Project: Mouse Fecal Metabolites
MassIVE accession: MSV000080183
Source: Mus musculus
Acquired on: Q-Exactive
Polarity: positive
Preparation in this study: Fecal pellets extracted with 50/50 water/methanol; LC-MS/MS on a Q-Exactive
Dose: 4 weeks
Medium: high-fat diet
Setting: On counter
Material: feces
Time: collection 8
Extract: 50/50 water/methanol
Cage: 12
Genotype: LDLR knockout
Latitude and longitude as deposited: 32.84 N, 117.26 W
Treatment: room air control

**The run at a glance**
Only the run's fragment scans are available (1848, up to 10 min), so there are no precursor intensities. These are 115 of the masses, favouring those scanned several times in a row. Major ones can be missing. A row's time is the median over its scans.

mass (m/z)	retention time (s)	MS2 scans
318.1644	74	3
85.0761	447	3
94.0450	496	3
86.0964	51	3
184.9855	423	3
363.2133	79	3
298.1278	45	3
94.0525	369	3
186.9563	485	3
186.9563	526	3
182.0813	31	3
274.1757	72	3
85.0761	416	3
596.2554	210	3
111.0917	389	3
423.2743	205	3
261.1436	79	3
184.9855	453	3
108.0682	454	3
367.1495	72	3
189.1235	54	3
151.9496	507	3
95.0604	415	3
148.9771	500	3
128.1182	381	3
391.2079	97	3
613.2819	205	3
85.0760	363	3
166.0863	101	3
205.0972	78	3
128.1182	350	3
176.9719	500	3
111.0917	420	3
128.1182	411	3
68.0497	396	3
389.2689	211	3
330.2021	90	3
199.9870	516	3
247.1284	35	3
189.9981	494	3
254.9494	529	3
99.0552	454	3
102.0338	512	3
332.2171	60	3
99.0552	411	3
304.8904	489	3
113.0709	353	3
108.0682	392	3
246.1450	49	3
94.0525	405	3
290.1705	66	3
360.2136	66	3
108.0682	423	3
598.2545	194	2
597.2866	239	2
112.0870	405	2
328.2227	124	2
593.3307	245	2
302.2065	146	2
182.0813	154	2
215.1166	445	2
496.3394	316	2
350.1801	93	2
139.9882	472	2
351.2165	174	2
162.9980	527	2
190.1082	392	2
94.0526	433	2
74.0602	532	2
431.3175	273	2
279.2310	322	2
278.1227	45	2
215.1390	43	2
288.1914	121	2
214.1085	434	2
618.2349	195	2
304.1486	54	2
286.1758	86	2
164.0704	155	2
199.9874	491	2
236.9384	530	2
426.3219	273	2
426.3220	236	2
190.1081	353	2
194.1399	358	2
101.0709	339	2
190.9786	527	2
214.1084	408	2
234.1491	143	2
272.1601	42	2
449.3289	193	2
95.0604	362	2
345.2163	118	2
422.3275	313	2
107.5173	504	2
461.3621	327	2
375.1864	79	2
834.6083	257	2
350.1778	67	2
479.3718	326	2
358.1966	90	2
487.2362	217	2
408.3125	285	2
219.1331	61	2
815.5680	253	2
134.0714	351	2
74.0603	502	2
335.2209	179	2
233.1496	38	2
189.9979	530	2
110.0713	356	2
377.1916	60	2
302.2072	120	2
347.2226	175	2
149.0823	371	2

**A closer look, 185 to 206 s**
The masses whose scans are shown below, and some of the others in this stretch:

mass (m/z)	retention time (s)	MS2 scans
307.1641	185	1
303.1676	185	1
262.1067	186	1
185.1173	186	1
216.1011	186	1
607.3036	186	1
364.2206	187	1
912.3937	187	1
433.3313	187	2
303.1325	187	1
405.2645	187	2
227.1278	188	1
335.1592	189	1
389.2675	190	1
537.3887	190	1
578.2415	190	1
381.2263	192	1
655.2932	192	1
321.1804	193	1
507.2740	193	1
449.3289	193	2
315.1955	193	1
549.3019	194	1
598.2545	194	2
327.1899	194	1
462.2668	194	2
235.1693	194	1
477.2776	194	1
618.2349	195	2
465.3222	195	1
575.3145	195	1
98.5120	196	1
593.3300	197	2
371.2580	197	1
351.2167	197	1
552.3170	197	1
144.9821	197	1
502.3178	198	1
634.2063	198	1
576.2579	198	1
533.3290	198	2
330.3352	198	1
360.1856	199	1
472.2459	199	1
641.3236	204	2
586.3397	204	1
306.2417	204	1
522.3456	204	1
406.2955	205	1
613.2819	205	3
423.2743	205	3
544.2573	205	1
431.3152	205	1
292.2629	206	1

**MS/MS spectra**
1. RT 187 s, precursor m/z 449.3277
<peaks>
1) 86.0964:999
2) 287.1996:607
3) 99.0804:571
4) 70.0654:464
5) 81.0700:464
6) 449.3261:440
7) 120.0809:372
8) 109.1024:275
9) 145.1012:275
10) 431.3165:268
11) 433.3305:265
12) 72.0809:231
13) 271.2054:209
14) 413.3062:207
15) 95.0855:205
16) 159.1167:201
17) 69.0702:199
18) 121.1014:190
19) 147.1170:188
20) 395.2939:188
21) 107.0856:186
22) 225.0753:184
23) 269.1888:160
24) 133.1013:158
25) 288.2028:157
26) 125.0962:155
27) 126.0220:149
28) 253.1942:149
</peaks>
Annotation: Neutral losses: H2O to 431.3165, 2 H2O to 413.3062. By mass alone: 159.1167 C12H15+, 147.1170 C11H15+, 145.1012 C11H13+, 133.1013 C10H13+, 121.1014 C9H13+, 120.0809 C8H10N+, 107.0856 C8H11+, 95.0855 C7H11+, 86.0964 C5H12N+, 81.0700 C6H9+, 72.0809 C4H10N+, 70.0654 C4H8N+, 69.0702 C5H9+. Tentative formulas, best first: C28H41N4O+, score 0.26. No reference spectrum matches.

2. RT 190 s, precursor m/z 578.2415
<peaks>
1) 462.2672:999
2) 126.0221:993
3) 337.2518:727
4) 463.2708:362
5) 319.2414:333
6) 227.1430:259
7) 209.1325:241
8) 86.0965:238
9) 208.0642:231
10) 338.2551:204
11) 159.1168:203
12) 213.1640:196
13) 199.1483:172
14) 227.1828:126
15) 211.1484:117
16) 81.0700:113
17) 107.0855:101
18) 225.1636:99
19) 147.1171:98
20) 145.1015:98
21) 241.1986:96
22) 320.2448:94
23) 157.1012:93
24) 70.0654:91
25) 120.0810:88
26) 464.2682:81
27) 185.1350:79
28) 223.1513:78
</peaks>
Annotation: [M+H-H2O]+ of C26H45NO10S2; a weak lead is 3-Sulfocholyltaurine, CC(CCC(=O)NCCS(=O)(=O)O)C1CCC2C3C(O)CC4CC(OS(=O)(=O)O)CCC4(C)C3CC(O)C12C or something close to it. Likely class: Steroids and steroid derivatives.
Annotated peaks: 464.2682: C22H42NO7S+; 462.2672: C22H40NO9+; 337.2518: C24H33O+; 319.2414: C24H31+; 241.1986: C15H29S+; 227.1828: C14H27S+; 227.1430: C16H19O+; 225.1636: C17H21+; 223.1513: C14H23S+; 213.1640: C16H21+; 211.1484: C16H19+; 209.1325: C16H17+; 208.0642: C7H14NO4S+; 199.1483: C15H19+; 185.1350: C11H21S+; 159.1168: C12H15+; 157.1012: C12H13+; 147.1171: C11H15+; 145.1015: C11H13+; 126.0221: C2H8NO3S+; 120.0810: C8H10N+; 107.0855: C8H11+; 86.0965: C5H12N+; 81.0700: C6H9+; 70.0654: C4H8N+
Candidates, with the chance of each: 3-Sulfocholyltaurine, CC(CCC(=O)NCCS(=O)(=O)O)C1CCC2C3C(O)CC4CC(OS(=O)(=O)O)CCC4(C)C3CC(O)C12C as [M+H-H2O]+, p=0.20; CC(CCC(=O)NCCS(=O)(=O)O)C1CCC2C3C(OS(=O)(=O)O)CC4CC(O)CCC4(C)C3CC(O)C12C as [M+H-H2O]+, p=0.07; CC(CCC(=O)NCCS(=O)(=O)O)C1CCC2C3C(O)C=C4CC(OS(=O)(=O)O)CCC4(C)C3CCC12C as [M+H]+, p=0.06; something else, p=0.67

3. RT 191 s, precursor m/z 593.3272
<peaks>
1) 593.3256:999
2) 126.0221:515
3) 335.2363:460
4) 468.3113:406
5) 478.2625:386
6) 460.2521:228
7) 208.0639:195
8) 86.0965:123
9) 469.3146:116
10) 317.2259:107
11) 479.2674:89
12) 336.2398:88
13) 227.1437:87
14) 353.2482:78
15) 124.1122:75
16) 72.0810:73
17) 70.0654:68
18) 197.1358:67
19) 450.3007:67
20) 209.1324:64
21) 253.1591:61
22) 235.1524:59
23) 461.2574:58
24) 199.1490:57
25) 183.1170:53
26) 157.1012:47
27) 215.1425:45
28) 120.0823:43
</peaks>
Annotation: By mass alone: 157.1012 C12H13+, 124.1122 C8H14N+, 86.0965 C5H12N+, 72.0810 C4H10N+, 70.0654 C4H8N+. Formula: undetermined. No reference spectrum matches.

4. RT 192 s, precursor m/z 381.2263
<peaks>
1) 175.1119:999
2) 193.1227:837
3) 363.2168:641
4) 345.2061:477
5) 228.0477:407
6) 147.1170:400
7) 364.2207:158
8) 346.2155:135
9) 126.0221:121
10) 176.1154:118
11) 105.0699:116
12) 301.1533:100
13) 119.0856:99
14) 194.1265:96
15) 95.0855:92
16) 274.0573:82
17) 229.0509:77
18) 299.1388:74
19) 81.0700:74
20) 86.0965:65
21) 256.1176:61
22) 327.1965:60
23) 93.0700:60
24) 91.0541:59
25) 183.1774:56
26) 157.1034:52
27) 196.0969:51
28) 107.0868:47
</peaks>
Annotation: Likely formula C21H32O6 ([M+H]+, ion C21H33O6+).
Annotated peaks: 363.2168: C21H31O5+ loss of H2O; 346.2155: C21H30O4+•; 345.2061: C21H29O4+ loss of 2 H2O; 327.1965: C21H27O3+ loss of 3 H2O; 193.1227: C12H17O2+; 175.1119: C12H15O+; 147.1170: C11H15+; 119.0856: C9H11+; 105.0699: C8H9+; 95.0855: C7H11+; 93.0700: C7H9+; 91.0541: C7H7+; 81.0700: C6H9+

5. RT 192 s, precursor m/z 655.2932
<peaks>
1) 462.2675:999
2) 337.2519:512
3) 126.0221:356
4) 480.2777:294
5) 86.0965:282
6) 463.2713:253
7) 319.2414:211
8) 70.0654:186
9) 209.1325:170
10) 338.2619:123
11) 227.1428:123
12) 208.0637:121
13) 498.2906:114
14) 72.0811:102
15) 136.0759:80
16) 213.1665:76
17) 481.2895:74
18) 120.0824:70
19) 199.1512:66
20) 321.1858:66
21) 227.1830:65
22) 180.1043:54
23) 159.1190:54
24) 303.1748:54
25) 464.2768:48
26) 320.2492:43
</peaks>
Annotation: Likely formula C28H47NO11S2 ([M+NH4]+, ion C28H51N2O11S2+).
Annotated peaks: 227.1830: C14H27S+; 227.1428: C16H19O+; 213.1665: C13H25S+; 208.0637: C7H14NO4S+; 199.1512: C12H23S+; 180.1043: C7H18NO2S+; 136.0759: C8H10NO+; 126.0221: C2H8NO3S+; 86.0965: C5H12N+; 72.0811: C4H10N+; 70.0654: C4H8N+

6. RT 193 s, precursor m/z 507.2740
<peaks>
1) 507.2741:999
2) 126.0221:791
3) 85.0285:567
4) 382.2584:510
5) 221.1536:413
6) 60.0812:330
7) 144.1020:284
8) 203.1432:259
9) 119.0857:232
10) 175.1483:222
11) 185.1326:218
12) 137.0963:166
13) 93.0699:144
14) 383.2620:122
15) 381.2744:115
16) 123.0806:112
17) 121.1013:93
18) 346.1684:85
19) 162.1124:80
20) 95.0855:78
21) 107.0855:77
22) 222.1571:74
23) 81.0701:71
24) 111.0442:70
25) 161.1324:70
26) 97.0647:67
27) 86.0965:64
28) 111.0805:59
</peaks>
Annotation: Likely formula C23H42N2O8S ([M+H]+, ion C23H43N2O8S+).
Annotated peaks: 507.2741: C23H43N2O8S+ (precursor); 382.2584: C21H36NO5+; 381.2744: C21H37N2O4+; 346.1684: C16H28NO5S+; 221.1536: C14H21O2+; 203.1432: C14H19O+; 185.1326: C14H17+; 175.1483: C13H19+; 162.1124: C7H16NO3+; 161.1324: C12H17+; 144.1020: C7H14NO2+; 137.0963: C9H13O+; 126.0221: C2H8NO3S+; 123.0806: C8H11O+; 121.1013: C9H13+; 119.0857: C9H11+; 111.0805: C7H11O+; 111.0442: C6H7O2+; 107.0855: C8H11+; 97.0647: C6H9O+; 95.0855: C7H11+; 93.0699: C7H9+; 86.0965: C5H12N+; 85.0285: C4H5O2+; 81.0701: C6H9+; 60.0812: C3H10N+
Candidates for C23H42N2O8S [M+H]+, with the chance of each: C[N+](C)(C)CC(CC(=O)[O-])OC(=O)CCCCCCCC=CCCCC(=O)NCCS(=O)(=O)O (in silico), p=0.11; something else, p=0.89

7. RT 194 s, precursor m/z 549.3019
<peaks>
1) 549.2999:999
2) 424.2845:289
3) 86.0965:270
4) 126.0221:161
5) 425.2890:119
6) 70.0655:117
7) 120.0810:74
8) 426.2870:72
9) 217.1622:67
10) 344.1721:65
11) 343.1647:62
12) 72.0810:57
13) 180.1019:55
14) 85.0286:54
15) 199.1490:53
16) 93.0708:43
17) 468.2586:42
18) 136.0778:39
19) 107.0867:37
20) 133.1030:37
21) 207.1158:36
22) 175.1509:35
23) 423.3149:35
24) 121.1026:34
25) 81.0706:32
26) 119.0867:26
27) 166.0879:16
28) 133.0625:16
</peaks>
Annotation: By mass alone: 120.0810 C8H10N+, 93.0708 C7H9+, 86.0965 C5H12N+, 85.0286 C4H5O2+, 81.0706 C6H9+, 72.0810 C4H10N+, 70.0655 C4H8N+. Formula: undetermined. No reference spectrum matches.

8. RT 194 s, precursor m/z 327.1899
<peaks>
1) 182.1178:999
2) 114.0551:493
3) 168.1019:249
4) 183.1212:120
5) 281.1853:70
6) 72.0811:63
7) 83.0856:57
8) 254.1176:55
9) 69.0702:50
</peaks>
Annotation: Best ion formula, uncertain: C16H27N2O5+.
Annotated peaks: 281.1853: C15H25N2O3+ loss of CH2O2; 182.1178: C10H16NO2+; 168.1019: C9H14NO2+; 114.0551: C5H8NO2+; 83.0856: C6H11+; 72.0811: C4H10N+; 69.0702: C5H9+

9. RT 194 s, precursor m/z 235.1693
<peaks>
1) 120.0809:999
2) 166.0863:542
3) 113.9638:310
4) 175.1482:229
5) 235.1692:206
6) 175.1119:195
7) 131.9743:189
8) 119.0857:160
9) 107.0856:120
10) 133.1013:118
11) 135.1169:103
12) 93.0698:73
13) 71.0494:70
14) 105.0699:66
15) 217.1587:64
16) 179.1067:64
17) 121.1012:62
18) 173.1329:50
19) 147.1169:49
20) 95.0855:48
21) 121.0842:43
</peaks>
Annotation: Neutral losses: C2H4O2 to 175.1482. By mass alone: 135.1169 C10H15+, 133.1013 C10H13+, 121.1012 C9H13+, 119.0857 C9H11+, 107.0856 C8H11+, 105.0699 C8H9+, 93.0698 C7H9+. Formula: undetermined. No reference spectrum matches.

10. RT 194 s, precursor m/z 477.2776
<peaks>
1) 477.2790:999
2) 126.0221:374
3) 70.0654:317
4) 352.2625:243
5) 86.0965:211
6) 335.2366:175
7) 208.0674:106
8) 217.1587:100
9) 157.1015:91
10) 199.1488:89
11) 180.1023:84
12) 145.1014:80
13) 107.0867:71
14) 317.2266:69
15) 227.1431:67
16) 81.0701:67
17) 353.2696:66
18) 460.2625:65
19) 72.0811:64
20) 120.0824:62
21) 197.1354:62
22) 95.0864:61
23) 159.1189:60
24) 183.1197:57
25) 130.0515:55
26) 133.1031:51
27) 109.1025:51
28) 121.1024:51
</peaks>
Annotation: By mass alone: 157.1015 C12H13+, 145.1014 C11H13+, 95.0864 C7H11+, 86.0965 C5H12N+, 81.0701 C6H9+, 72.0811 C4H10N+, 70.0654 C4H8N+. Tentative formulas, best first: C26H41N2O4S+, score 0.27. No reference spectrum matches.

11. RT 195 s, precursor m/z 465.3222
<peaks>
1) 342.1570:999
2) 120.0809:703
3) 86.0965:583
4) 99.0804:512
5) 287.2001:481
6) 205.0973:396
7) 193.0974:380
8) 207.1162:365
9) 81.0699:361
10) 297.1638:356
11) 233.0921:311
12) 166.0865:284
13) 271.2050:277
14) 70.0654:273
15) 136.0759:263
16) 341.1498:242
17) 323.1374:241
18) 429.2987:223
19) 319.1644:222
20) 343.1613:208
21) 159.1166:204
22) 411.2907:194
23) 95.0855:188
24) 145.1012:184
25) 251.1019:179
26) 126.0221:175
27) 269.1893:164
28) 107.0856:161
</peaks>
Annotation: Neutral losses: 3 H2O to 411.2907. By mass alone: 159.1166 C12H15+, 145.1012 C11H13+, 120.0809 C8H10N+, 107.0856 C8H11+, 95.0855 C7H11+, 86.0965 C5H12N+, 81.0699 C6H9+, 70.0654 C4H8N+. Formula: undetermined. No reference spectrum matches.

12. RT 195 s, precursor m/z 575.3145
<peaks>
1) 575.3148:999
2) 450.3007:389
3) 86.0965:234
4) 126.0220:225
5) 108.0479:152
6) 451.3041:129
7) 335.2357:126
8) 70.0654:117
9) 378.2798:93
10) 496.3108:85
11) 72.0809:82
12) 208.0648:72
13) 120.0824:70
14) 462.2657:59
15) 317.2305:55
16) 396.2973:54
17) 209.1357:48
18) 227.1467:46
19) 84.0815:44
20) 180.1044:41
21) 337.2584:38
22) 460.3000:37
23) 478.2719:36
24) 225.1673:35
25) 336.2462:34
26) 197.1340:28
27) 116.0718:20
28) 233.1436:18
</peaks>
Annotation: By mass alone: 86.0965 C5H12N+, 84.0815 C5H10N+, 72.0809 C4H10N+, 70.0654 C4H8N+. Tentative formulas, best first: C31H47N2O6S+, score 0.10. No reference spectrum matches.

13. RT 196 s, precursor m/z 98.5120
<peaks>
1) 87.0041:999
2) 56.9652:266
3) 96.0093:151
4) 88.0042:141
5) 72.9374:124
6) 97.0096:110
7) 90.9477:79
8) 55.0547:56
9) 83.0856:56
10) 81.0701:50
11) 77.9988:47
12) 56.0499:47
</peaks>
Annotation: Formula: undetermined. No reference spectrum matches.

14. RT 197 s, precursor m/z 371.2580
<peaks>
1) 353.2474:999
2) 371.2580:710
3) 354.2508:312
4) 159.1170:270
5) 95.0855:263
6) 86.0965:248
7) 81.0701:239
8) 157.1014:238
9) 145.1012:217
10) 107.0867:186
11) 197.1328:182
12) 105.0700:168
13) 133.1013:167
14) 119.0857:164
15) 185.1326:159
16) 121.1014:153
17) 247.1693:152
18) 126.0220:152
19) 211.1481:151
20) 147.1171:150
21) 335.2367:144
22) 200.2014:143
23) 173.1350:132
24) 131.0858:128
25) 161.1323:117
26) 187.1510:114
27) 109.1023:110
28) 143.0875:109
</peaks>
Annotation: Neutral losses: H2O to 353.2474, 2 H2O to 335.2367. By mass alone: 161.1323 C12H17+, 159.1170 C12H15+, 157.1014 C12H13+, 147.1171 C11H15+, 145.1012 C11H13+, 133.1013 C10H13+, 131.0858 C10H11+, 121.1014 C9H13+, 119.0857 C9H11+, 105.0700 C8H9+, 95.0855 C7H11+, 86.0965 C5H12N+, 81.0701 C6H9+. Formula: undetermined. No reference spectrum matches.

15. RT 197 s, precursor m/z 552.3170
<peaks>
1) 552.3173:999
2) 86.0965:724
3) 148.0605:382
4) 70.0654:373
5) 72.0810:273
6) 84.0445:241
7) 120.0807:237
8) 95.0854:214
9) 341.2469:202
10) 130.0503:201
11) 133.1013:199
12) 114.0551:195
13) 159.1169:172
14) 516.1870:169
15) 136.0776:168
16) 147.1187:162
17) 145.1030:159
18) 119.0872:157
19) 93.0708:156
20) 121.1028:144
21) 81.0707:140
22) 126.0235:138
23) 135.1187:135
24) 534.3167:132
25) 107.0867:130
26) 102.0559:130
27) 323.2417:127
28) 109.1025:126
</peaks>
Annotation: By mass alone: 159.1169 C12H15+, 133.1013 C10H13+, 130.0503 C5H8NO3+, 120.0807 C8H10N+, 114.0551 C5H8NO2+, 102.0559 C4H8NO2+, 95.0854 C7H11+, 93.0708 C7H9+, 86.0965 C5H12N+, 84.0445 C4H6NO+, 81.0707 C6H9+, 72.0810 C4H10N+, 70.0654 C4H8N+. Formula: undetermined. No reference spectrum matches.

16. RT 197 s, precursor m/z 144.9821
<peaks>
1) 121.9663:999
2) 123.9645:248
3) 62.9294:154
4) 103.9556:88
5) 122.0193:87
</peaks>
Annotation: Reads as inorganic or metal-containing ion.

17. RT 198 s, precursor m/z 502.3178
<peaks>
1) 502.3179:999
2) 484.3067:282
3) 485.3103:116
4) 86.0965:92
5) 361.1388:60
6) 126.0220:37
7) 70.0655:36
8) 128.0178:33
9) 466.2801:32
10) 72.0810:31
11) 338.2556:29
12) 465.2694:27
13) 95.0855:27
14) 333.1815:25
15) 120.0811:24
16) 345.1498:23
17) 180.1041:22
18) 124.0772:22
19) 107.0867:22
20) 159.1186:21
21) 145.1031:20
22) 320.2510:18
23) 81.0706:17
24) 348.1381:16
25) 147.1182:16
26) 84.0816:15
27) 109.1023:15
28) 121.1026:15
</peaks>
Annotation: Best ion formula, uncertain: C29H44NO6+. This scan alone may not settle the call.
Annotated peaks: 502.3179: C29H44NO6+ (precursor); 484.3067: C29H42NO5+ loss of H2O; 338.2556: C16H36NO6+; 120.0811: C8H10N+; 95.0855: C7H11+; 86.0965: C5H12N+; 84.0816: C5H10N+; 81.0706: C6H9+; 72.0810: C4H10N+; 70.0655: C4H8N+

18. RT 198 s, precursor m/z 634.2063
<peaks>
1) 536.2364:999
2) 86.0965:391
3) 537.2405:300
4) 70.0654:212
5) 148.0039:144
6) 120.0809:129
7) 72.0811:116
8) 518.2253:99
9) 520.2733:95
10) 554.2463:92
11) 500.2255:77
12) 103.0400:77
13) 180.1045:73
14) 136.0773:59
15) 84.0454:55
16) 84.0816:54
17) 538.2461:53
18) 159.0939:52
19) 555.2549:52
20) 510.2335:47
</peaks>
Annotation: By mass alone: 120.0809 C8H10N+, 103.0400 C4H7O3+, 86.0965 C5H12N+, 84.0816 C5H10N+, 84.0454 C4H6NO+, 72.0811 C4H10N+, 70.0654 C4H8N+. Formula: undetermined. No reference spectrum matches.

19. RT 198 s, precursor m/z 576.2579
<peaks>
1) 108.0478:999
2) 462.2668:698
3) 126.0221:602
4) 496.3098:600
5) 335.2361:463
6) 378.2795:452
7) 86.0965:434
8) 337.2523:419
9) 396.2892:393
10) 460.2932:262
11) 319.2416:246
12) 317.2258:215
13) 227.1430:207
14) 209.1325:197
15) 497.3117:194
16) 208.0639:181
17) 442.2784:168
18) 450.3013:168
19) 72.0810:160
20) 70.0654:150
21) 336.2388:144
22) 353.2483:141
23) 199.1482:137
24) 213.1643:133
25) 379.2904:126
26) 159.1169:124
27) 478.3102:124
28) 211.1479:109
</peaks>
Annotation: By mass alone: 159.1169 C12H15+, 86.0965 C5H12N+, 72.0810 C4H10N+, 70.0654 C4H8N+. Formula: undetermined. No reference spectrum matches.

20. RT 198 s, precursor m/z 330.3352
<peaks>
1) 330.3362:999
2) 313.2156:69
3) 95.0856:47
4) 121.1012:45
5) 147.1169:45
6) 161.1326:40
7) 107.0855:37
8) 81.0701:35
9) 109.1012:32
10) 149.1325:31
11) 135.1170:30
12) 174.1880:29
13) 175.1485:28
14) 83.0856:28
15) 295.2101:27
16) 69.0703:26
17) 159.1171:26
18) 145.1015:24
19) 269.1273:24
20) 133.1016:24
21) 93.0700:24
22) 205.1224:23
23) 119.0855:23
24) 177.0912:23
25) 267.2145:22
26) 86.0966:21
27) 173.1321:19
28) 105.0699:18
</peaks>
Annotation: By mass alone: 121.1012 C9H13+, 119.0855 C9H11+, 109.1012 C8H13+, 107.0855 C8H11+, 105.0699 C8H9+, 95.0856 C7H11+, 93.0700 C7H9+, 86.0966 C5H12N+, 83.0856 C6H11+, 81.0701 C6H9+, 69.0703 C5H9+. Formula: undetermined. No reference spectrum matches.

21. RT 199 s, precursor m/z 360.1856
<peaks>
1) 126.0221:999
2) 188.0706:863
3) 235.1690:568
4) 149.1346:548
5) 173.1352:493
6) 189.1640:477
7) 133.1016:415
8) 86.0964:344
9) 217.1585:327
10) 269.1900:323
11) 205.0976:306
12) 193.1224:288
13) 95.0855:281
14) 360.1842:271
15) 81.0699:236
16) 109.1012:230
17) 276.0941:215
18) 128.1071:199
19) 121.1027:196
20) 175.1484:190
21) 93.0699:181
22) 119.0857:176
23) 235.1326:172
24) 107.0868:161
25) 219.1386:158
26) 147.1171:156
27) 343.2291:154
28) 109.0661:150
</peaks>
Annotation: Best ion formula, uncertain: C17H30NO5S+.
Annotated peaks: 360.1842: C17H30NO5S+ (precursor); 235.1690: C15H23O2+; 235.1326: C14H19O3+; 219.1386: C14H19O2+; 217.1585: C15H21O+; 193.1224: C12H17O2+; 189.1640: C14H21+; 188.0706: C11H10NO2+; 175.1484: C13H19+; 173.1352: C10H21S+; 147.1171: C11H15+; 133.1016: C10H13+; 128.1071: C7H14NO+; 126.0221: C2H8NO3S+; 119.0857: C9H11+; 109.1012: C8H13+; 95.0855: C7H11+; 93.0699: C7H9+; 86.0964: C5H12N+; 81.0699: C6H9+

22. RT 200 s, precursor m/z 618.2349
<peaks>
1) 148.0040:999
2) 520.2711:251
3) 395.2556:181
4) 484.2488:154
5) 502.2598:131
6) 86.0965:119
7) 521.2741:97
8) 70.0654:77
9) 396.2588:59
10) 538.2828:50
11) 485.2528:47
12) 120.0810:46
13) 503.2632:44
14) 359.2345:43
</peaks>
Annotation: [M+Na]+ of C26H45NO10S2; a weak lead is 3-Sulfocholyltaurine, CC(CCC(=O)NCCS(=O)(=O)O)C1CCC2C3C(O)CC4CC(OS(=O)(=O)O)CCC4(C)C3CC(O)C12C or something close to it. Likely class: Steroids and steroid derivatives.
Annotated peaks: 538.2828: C26H45NNaO7S+ loss of SO3; 520.2711: C26H43NNaO6S+ loss of H2O4S; 148.0040: C2H7NNaO3S+; 120.0810: C8H10N+; 86.0965: C5H12N+; 70.0654: C4H8N+
Candidates for C26H45NO10S2 [M+Na]+, with the chance of each: 3-Sulfocholyltaurine, CC(CCC(=O)NCCS(=O)(=O)O)C1CCC2C3C(O)CC4CC(OS(=O)(=O)O)CCC4(C)C3CC(O)C12C, p=0.14; CC(CCC(=O)NCCS(=O)(=O)O)C1CCC2C3C(OS(=O)(=O)O)CC4CC(O)CCC4(C)C3CC(O)C12C, p=0.09; CC(CCC(=O)NCCS(=O)(=O)O)C1CCC2C3C(OS(=O)(=O)O)C(O)C4CC(O)CCC4(C)C3CCC12C, p=0.07; something else, p=0.70

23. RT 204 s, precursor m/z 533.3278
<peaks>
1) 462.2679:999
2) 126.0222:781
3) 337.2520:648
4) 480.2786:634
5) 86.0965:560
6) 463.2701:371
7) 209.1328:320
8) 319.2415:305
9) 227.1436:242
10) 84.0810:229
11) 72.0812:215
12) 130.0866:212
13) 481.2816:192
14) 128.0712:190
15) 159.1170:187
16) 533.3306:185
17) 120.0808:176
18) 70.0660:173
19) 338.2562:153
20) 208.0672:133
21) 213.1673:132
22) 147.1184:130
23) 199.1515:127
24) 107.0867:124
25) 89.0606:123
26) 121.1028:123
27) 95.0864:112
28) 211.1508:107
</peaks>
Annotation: C26H45NO7S, [M+NH4]+: Taurocholic acid or an isomer (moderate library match). C(O)(CCC(C)C1CCC2C3C(O)CC4CC(O)CCC4(C)C3CC(O)C12C)=NCCS(=O)(=O)O. Compound class: Steroids and steroid derivatives.
Annotated peaks: 533.3306: C26H49N2O7S+ (precursor); 480.2786: C26H42NO5S+ loss of 2 H2O + NH3; 462.2679: C26H40NO4S+; 227.1436: C16H19O+; 213.1673: C13H25S+; 211.1508: C13H23S+; 208.0672: C10H12N2OS+•; 199.1515: C12H23S+; 159.1170: C12H15+; 126.0222: C2H8NO3S+; 95.0864: C7H11+

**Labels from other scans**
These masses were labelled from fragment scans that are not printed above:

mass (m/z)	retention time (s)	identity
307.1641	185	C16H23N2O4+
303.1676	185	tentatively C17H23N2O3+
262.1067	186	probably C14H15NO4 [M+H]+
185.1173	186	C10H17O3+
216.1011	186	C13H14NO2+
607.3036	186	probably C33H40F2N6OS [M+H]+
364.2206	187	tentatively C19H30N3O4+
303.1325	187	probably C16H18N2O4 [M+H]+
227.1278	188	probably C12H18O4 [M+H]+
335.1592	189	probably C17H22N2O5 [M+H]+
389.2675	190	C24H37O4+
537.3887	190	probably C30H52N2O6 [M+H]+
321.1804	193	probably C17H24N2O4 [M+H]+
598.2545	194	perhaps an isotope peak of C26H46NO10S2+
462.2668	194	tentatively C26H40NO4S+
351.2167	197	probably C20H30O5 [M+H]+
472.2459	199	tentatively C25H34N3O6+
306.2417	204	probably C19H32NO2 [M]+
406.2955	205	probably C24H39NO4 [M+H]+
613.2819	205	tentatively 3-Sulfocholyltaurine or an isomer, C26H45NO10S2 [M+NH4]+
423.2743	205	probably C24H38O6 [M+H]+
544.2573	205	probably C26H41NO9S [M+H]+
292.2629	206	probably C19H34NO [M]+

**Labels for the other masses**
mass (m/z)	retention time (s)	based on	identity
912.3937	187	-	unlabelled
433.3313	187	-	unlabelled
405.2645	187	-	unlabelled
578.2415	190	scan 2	tentatively 3-Sulfocholyltaurine or an isomer, C26H45NO10S2 [M+H-H2O]+
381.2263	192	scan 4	probably C21H32O6 [M+H]+
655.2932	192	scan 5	probably C28H47NO11S2 [M+NH4]+
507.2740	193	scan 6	probably C23H42N2O8S [M+H]+
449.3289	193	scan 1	unlabelled
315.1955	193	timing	probably [M+H-2H2O]+ of the molecule that gives 351.2167 (C20H30O5)
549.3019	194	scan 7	unlabelled
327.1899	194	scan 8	tentatively C16H27N2O5+
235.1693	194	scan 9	unlabelled
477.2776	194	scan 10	unlabelled
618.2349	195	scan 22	tentatively 3-Sulfocholyltaurine or an isomer, C26H45NO10S2 [M+Na]+
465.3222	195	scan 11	unlabelled
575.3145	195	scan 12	unlabelled
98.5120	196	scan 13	unlabelled
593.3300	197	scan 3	unlabelled
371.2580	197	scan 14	unlabelled
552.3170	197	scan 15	unlabelled
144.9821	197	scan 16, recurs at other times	probably an inorganic or metal-containing ion (perhaps background, or a peak's tail)
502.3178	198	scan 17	tentatively C29H44NO6+
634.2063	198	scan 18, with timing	probably [M+K]+ of the molecule that gives 618.2349 (tentatively 3-Sulfocholyltaurine or an isomer)
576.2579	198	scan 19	unlabelled
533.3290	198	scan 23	tentatively Taurocholic acid or an isomer, C26H45NO7S [M+NH4]+
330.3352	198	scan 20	unlabelled
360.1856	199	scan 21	tentatively C17H30NO5S+
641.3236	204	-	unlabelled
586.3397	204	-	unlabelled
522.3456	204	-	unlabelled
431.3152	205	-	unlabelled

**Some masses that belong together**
- At 195 s, 2 masses probably come from one molecule, tentatively 3-Sulfocholyltaurine or an isomer (C26H45NO10S2): 618.2349 [M+Na]+ and 634.2063 [M+K]+.
- At 197 s, 2 masses probably come from one molecule, C20H30O5: 351.2167 [M+H]+ and 315.1955 [M+H-2H2O]+.